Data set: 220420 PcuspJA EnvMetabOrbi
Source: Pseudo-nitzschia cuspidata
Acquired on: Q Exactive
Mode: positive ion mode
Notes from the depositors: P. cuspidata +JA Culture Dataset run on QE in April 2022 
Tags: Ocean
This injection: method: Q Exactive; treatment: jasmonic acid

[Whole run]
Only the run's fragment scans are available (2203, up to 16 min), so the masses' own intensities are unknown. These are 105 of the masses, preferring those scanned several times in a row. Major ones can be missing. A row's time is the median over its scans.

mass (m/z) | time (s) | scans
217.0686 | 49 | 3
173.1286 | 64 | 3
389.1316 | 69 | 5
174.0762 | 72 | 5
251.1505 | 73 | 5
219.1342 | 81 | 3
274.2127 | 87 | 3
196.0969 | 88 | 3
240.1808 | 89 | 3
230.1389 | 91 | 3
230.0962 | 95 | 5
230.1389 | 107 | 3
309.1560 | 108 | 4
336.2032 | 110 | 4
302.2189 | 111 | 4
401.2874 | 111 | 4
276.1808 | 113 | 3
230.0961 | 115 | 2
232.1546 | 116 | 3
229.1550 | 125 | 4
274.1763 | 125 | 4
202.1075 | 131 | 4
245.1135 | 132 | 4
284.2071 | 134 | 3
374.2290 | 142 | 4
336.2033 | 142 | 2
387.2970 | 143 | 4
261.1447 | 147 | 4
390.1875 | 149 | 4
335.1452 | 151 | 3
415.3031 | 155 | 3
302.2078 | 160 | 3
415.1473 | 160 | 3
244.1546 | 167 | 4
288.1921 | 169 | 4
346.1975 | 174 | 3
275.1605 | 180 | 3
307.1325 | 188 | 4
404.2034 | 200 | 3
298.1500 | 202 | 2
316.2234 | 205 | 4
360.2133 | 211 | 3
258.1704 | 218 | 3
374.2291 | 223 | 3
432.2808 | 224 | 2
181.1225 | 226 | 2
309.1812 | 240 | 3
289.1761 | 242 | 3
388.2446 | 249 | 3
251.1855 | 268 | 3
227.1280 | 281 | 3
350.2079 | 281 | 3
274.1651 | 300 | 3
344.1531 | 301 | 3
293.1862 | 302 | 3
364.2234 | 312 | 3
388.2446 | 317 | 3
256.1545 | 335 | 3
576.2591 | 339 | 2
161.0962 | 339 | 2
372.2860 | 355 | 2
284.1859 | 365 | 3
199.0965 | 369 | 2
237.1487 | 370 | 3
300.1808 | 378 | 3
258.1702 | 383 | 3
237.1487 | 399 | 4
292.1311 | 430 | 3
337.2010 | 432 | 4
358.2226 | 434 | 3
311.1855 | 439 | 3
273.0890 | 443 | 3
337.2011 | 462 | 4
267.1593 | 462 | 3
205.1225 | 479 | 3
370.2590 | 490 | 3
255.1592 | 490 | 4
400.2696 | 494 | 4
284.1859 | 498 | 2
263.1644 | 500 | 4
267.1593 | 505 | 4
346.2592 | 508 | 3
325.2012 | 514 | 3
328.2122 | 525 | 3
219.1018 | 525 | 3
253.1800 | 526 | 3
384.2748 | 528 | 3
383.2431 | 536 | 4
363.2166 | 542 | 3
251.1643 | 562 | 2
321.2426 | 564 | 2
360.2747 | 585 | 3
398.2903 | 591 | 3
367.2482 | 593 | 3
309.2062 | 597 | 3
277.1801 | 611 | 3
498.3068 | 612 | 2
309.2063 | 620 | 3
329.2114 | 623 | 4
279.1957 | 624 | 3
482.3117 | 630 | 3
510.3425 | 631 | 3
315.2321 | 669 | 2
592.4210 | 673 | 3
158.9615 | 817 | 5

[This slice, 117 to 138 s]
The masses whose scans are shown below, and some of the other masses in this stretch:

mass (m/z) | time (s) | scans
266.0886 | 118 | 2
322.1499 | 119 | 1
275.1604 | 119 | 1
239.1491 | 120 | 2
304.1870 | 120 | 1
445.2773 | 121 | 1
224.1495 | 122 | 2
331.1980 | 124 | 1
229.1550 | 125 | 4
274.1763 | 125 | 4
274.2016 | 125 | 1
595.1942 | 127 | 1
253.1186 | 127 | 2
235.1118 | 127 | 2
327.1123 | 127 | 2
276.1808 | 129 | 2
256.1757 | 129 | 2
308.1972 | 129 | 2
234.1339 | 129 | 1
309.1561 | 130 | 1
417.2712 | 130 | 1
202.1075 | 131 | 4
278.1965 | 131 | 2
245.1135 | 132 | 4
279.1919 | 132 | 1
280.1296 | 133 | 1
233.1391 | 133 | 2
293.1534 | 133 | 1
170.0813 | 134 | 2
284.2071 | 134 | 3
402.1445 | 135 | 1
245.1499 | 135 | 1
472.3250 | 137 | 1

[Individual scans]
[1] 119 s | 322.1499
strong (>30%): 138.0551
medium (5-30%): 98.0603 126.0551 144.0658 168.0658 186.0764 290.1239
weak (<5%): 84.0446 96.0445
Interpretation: C13H24NO8+; most likely C13H23NO8 as [M+H]+. No structure assigned. Confidence 0.99. Likely class: Organooxygen compounds.
Assigned peaks:
  290.1239: C12H20NO7+
  186.0764: C8H12NO4+
  168.0658: C8H10NO3+
  144.0658: C6H10NO3+
  138.0551: C7H8NO2+
  126.0551: C6H8NO2+
  98.0603: C5H8NO+
  96.0445: C5H6NO+
  84.0446: C4H6NO+

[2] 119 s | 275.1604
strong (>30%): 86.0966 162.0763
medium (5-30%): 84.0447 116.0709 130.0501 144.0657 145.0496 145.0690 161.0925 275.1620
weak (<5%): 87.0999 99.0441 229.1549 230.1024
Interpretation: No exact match. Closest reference: Leu-Glu, CC(C)CC(N)C(=O)NC(CCC(=O)O)C(=O)O ([M+H]+ 261.1445), shifted by +14.0157 (+CH2). So [M+H]+ of C12H22N2O5. The link is tentative.
Assigned peaks:
  275.1620: C12H23N2O5+ (precursor)
  229.1549: C11H21N2O3+
  162.0763: C6H12NO4+
  161.0925: C6H13N2O3+
  144.0657: C6H10NO3+
  130.0501: C5H8NO3+
  116.0709: C5H10NO2+
  99.0441: C5H7O2+
  86.0966: C5H12N+
  84.0447: C4H6NO+

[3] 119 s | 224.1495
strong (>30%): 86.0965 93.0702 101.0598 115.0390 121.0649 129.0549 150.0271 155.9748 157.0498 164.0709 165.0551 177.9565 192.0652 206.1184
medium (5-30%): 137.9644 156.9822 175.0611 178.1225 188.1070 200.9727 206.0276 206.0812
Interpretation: Fragments with one fitting formula: 86.0965 C5H12N+. No confident formula. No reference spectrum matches.

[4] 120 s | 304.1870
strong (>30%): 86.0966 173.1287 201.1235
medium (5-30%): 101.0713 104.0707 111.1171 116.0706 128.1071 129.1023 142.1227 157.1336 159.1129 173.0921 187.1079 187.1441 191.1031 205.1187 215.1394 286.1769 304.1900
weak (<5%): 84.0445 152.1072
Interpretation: C13H26N3O5+; most likely C13H25N3O5 as [M+H]+. No structure assigned. Confidence 0.99.
Assigned peaks:
  304.1900: C13H26N3O5+ (precursor)
  286.1769: C13H24N3O4+
  215.1394: C10H19N2O3+
  205.1187: C8H17N2O4+
  201.1235: C9H17N2O3+
  191.1031: C7H15N2O4+
  187.1441: C9H19N2O2+
  187.1079: C8H15N2O3+
  173.1287: C8H17N2O2+
  173.0921: C7H13N2O3+
  159.1129: C7H15N2O2+
  157.1336: C8H17N2O+
  152.1072: C9H14NO+
  142.1227: C8H16NO+
  129.1023: C6H13N2O+
  128.1071: C7H14NO+
  116.0706: C5H10NO2+
  111.1171: C8H15+
  104.0707: C4H10NO2+
  101.0713: C4H9N2O+
  86.0966: C5H12N+
  84.0445: C4H6NO+

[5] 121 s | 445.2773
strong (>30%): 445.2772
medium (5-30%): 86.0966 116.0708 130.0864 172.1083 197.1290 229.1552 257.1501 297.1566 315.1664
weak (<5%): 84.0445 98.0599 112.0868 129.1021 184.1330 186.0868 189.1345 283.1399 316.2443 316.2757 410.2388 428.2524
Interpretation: Best ion formula, uncertain: C19H37N6O6+. Confidence 0.57.
Assigned peaks:
  445.2772: C19H37N6O6+ (precursor)
  315.1664: C13H23N4O5+
  297.1566: C13H21N4O4+
  283.1399: C12H19N4O4+
  257.1501: C12H21N2O4+
  229.1552: C11H21N2O3+
  197.1290: C10H17N2O2+
  189.1345: C7H17N4O2+
  186.0868: C7H12N3O3+
  184.1330: C10H18NO2+
  172.1083: C7H14N3O2+
  130.0864: C6H12NO2+
  129.1021: C6H13N2O+
  116.0708: C5H10NO2+
  112.0868: C5H10N3+
  98.0599: C5H8NO+
  86.0966: C5H12N+
  84.0445: C4H6NO+

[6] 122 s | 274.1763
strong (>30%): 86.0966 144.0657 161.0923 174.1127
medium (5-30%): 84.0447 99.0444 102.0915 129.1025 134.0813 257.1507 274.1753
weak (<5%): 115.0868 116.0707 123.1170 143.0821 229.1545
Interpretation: C12H24N3O4+; most likely C12H23N3O4 as [M+H]+. No structure assigned. Confidence 0.95.
Assigned peaks:
  274.1753: C12H24N3O4+ (precursor)
  257.1507: C12H21N2O4+
  174.1127: C8H16NO3+
  161.0923: C6H13N2O3+
  144.0657: C6H10NO3+
  134.0813: C5H12NO3+
  129.1025: C6H13N2O+
  102.0915: C5H12NO+
  99.0444: C5H7O2+
  86.0966: C5H12N+
  84.0447: C4H6NO+
Chance of each structure for C12H23N3O4 [M+H]+:
  0.13 COC(=O)C(CCC(N)=O)NC(=O)C(N)CC(C)C (in silico)
  0.05 CCC(C)C(N)C(=O)NC(CCC(N)=O)C(=O)OC (in silico)
  0.82 something else

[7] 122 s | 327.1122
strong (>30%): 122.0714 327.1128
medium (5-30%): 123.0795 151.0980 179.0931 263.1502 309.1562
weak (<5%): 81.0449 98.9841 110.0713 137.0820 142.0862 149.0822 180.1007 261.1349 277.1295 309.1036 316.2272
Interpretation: Fragments with one fitting formula: 151.0980 C7H11N4+, 149.0822 C7H9N4+, 122.0714 C6H8N3+. Tentative formulas, best first: C14H12FN8O+, score 0.49; C13H19N4O4S+, score 0.34; C16H16ClN6+, score 0.17. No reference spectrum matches.

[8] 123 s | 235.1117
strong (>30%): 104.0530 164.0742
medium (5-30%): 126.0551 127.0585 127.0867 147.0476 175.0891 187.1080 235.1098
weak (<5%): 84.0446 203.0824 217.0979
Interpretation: C9H19N2O3S+; most likely C9H18N2O3S as [M+H]+. No structure assigned. Confidence 0.96. Likely class: Carboxylic acids and derivatives.
Assigned peaks:
  235.1098: C9H19N2O3S+ (precursor)
  187.1080: C8H15N2O3+
  164.0742: C6H14NO2S+
  147.0476: C6H11O2S+
  127.0867: C6H11N2O+
  127.0585: C7H11S+
  126.0551: C6H8NO2+
  104.0530: C4H10NS+
  84.0446: C4H6NO+
Chance of each structure for C9H18N2O3S [M+H]+:
  0.12 COC(=O)C(CCSC)NC(=O)C(C)N (in silico)
  0.88 something else

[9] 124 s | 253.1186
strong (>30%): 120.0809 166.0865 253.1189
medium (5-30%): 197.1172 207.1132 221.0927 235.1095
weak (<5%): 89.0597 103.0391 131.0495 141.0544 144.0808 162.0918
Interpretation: [M+H]+ of C12H16N2O4. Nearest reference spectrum Ser-phe, c1(CC(NC(=O)C(N)CO)C(=O)O)ccccc1; the fit is partial, so an isomer is as likely.
Assigned peaks:
  253.1189: C12H17N2O4+ (precursor)
  207.1132: C11H15N2O2+
  166.0865: C9H12NO2+
  162.0918: C10H12NO+
  144.0808: C10H10N+
  131.0495: C9H7O+
  120.0809: C8H10N+

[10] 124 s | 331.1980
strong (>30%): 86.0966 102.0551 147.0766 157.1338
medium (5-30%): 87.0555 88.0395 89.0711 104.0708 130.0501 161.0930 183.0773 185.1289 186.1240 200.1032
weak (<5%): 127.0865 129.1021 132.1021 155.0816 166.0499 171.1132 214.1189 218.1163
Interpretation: C14H27N4O5+; most likely C14H26N4O5 as [M+H]+. No structure assigned. Confidence 0.97.
Assigned peaks:
  200.1032: C8H14N3O3+
  186.1240: C8H16N3O2+
  185.1289: C9H17N2O2+
  183.0773: C8H11N2O3+
  171.1132: C8H15N2O2+
  161.0930: C6H13N2O3+
  157.1338: C8H17N2O+
  147.0766: C5H11N2O3+
  132.1021: C6H14NO2+
  130.0501: C5H8NO3+
  129.1021: C6H13N2O+
  104.0708: C4H10NO2+
  102.0551: C4H8NO2+
  89.0711: C3H9N2O+
  88.0395: C3H6NO2+
  87.0555: C3H7N2O+
  86.0966: C5H12N+

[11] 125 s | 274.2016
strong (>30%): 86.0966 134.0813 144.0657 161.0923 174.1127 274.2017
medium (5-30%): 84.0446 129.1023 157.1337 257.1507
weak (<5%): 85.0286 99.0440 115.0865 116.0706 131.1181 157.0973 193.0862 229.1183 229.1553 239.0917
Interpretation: Best ion formula, uncertain: C14H28NO4+. The call may need more than this one scan. Confidence 0.64.
Assigned peaks:
  274.2017: C14H28NO4+ (precursor)
  174.1127: C8H16NO3+
  144.0657: C6H10NO3+
  134.0813: C5H12NO3+
  86.0966: C5H12N+
  85.0286: C4H5O2+
  84.0446: C4H6NO+

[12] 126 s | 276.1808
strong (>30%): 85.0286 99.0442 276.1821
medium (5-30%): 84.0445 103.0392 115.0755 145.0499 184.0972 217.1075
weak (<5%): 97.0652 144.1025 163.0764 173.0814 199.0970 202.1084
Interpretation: acylcarnitine; CAR 6:0;O; C13H25NO5; [M+H]+.
Assigned peaks:
  276.1821: C13H26NO5+ (precursor)
  217.1075: C10H17O5+
  145.0499: C6H9O4+
  115.0755: C6H11O2+
  103.0392: C4H7O3+
  99.0442: C5H7O2+
  85.0286: C4H5O2+
  84.0445: C4H6NO+

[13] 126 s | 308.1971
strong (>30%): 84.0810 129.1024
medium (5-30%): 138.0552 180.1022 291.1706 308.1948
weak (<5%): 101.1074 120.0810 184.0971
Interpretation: [M+H]+ of C16H25N3O3; a weak lead is COC(=O)C(Cc1ccccc1)NC(=O)C(N)CCCCN or something close to it. Confidence 0.68.
Assigned peaks:
  308.1948: C16H26N3O3+ (precursor)
  291.1706: C16H23N2O3+
  180.1022: C10H14NO2+
  138.0552: C7H8NO2+
  129.1024: C6H13N2O+
  84.0810: C5H10N+

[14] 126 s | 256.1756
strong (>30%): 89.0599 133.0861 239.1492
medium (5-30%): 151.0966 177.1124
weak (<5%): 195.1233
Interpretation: pentaethylene glycol, OCCOCCOCCOCCOCCO; C10H22O6, [M+NH4]+. No standard was run. Confidence 0.91.
Assigned peaks:
  239.1492: C10H23O6+
  177.1124: C8H17O4+ (*CCOCCOCCOCCO)
  151.0966: C6H15O4+ (*OCCOCCOCCO)
  89.0599: C4H9O2+ (*CCOCCO)
Chance of each structure for C10H22O6 [M+NH4]+:
  0.91 pentaethylene glycol, OCCOCCOCCOCCOCCO
  0.09 something else

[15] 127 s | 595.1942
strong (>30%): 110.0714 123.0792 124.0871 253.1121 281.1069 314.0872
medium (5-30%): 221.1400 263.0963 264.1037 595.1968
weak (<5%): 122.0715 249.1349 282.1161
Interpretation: Fragments with one fitting formula: 124.0871 C6H10N3+, 110.0714 C5H8N3+. No confident formula. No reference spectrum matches.

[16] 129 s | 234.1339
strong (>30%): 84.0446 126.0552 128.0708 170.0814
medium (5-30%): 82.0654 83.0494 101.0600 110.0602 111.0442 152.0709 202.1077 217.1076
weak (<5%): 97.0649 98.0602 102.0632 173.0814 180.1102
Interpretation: The ion is C10H20NO5+. Confidence 1.00.
Assigned peaks:
  217.1076: C10H17O5+
  202.1077: C9H16NO4+
  170.0814: C8H12NO3+
  152.0709: C8H10NO2+
  128.0708: C6H10NO2+
  126.0552: C6H8NO2+
  111.0442: C6H7O2+
  110.0602: C6H8NO+
  101.0600: C5H9O2+
  84.0446: C4H6NO+
  83.0494: C5H7O+
  82.0654: C5H8N+

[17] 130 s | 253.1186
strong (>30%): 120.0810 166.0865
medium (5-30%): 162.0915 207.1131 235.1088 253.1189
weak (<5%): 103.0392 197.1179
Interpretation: Formula C12H16N2O4, ion [M+H]+. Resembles Ser-phe (NC(CO)C(=O)NC(Cc1ccccc1)C(=O)O) but not peak for peak; possibly an isomer.
Assigned peaks:
  253.1189: C12H17N2O4+ (precursor)
  235.1088: C12H15N2O3+
  207.1131: C11H15N2O2+
  166.0865: C9H12NO2+
  162.0915: C10H12NO+
  120.0810: C8H10N+

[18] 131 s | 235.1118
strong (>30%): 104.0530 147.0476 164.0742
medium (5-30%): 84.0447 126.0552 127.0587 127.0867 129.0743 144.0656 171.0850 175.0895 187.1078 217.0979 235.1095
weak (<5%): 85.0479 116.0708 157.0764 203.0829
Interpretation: C9H19N2O3S+; most likely C9H18N2O3S as [M+H]+. No structure assigned. Confidence 0.96. Likely class: Carboxylic acids and derivatives.
Assigned peaks:
  235.1095: C9H19N2O3S+ (precursor)
  187.1078: C8H15N2O3+
  175.0895: C7H15N2OS+
  164.0742: C6H14NO2S+
  147.0476: C6H11O2S+
  144.0656: C6H10NO3+
  129.0743: C7H13S+
  127.0867: C6H11N2O+
  127.0587: C7H11S+
  126.0552: C6H8NO2+
  116.0708: C5H10NO2+
  104.0530: C4H10NS+
  84.0447: C4H6NO+
Chance of each structure for C9H18N2O3S [M+H]+:
  0.12 COC(=O)C(CCSC)NC(=O)C(C)N (in silico)
  0.88 something else

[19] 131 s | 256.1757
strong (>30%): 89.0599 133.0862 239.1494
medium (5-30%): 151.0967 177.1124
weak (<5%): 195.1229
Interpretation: pentaethylene glycol, OCCOCCOCCOCCOCCO; C10H22O6, [M+NH4]+. No standard was run. Confidence 0.91.
Assigned peaks:
  239.1494: C10H23O6+
  195.1229: C8H19O5+ (*OCCOCCOCCOCCO)
  177.1124: C8H17O4+ (*CCOCCOCCOCCO)
  151.0967: C6H15O4+ (*OCCOCCOCCO)
  89.0599: C4H9O2+ (*CCOCCO)
Chance of each structure for C10H22O6 [M+NH4]+:
  0.91 pentaethylene glycol, OCCOCCOCCOCCOCCO
  0.09 something else

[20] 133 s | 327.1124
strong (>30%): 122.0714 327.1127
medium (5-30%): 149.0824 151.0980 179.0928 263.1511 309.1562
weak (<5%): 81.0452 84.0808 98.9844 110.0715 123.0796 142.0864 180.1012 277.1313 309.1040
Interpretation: Fragments with one fitting formula: 151.0980 C7H11N4+, 149.0824 C7H9N4+, 122.0714 C6H8N3+, 81.0452 C4H5N2+. No confident formula. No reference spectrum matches.

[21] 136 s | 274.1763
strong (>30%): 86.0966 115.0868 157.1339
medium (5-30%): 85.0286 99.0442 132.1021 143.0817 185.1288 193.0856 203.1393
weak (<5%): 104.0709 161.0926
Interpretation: C12H24N3O4+; most likely C12H23N3O4 as [M+H]+. No structure assigned. Confidence 0.94.
Assigned peaks:
  203.1393: C9H19N2O3+
  185.1288: C9H17N2O2+
  161.0926: C6H13N2O3+
  157.1339: C8H17N2O+
  143.0817: C6H11N2O2+
  132.1021: C6H14NO2+
  115.0868: C5H11N2O+
  99.0442: C5H7O2+
  86.0966: C5H12N+
  85.0286: C4H5O2+
Chance of each structure for C12H23N3O4 [M+H]+:
  0.13 Ile-Ala-Ala, CCC(C)C(N)C(=O)NC(C)C(=O)NC(C)C(=O)O
  0.07 Leu-Ala-Ala, CC(C)CC(N)C(=O)NC(C)C(=O)NC(C)C(=O)O
  0.05 Ala-Ile-Ala, CCC(C)C(NC(=O)C(C)N)C(=O)NC(C)C(=O)O
  0.03 Ala-Leu-Ala, CC(C)CC(NC(=O)C(C)N)C(=O)NC(C)C(=O)O
  0.72 something else

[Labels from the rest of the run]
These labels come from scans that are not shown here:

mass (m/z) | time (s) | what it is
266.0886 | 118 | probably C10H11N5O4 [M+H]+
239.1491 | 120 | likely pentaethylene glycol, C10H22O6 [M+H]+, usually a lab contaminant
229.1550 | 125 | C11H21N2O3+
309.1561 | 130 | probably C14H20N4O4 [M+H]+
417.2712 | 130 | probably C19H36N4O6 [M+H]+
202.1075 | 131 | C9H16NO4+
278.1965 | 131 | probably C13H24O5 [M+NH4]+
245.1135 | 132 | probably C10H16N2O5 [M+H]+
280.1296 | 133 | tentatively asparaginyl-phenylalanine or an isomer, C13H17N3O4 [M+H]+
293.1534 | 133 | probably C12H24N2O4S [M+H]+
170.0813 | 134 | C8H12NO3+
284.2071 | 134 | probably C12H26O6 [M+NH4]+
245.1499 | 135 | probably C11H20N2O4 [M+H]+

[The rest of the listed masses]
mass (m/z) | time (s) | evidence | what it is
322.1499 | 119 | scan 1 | probably C13H23NO8 [M+H]+
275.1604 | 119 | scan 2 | probably C12H22N2O5 [M+H]+
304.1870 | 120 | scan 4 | probably C13H25N3O5 [M+H]+
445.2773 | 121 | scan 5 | tentatively C19H37N6O6+
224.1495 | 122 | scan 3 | no label
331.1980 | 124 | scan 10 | probably C14H26N4O5 [M+H]+
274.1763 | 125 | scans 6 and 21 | probably C12H23N3O4 [M+H]+
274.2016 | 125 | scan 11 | tentatively C14H28NO4+
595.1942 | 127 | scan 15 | no label
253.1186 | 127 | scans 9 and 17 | tentatively Ser-phe or an isomer, C12H16N2O4 [M+H]+
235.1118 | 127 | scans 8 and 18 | probably C9H18N2O3S [M+H]+
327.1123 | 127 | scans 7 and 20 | no label
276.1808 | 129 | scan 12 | CAR 6:0;O, C13H25NO5 [M+H]+
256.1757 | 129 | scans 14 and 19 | pentaethylene glycol, C10H22O6 [M+NH4]+, usually a lab contaminant
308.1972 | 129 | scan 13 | tentatively COC(=O)C(Cc1ccccc1)NC(=O)C(N)CCCCN or an isomer, C16H25N3O3 [M+H]+
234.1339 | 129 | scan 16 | C10H20NO5+
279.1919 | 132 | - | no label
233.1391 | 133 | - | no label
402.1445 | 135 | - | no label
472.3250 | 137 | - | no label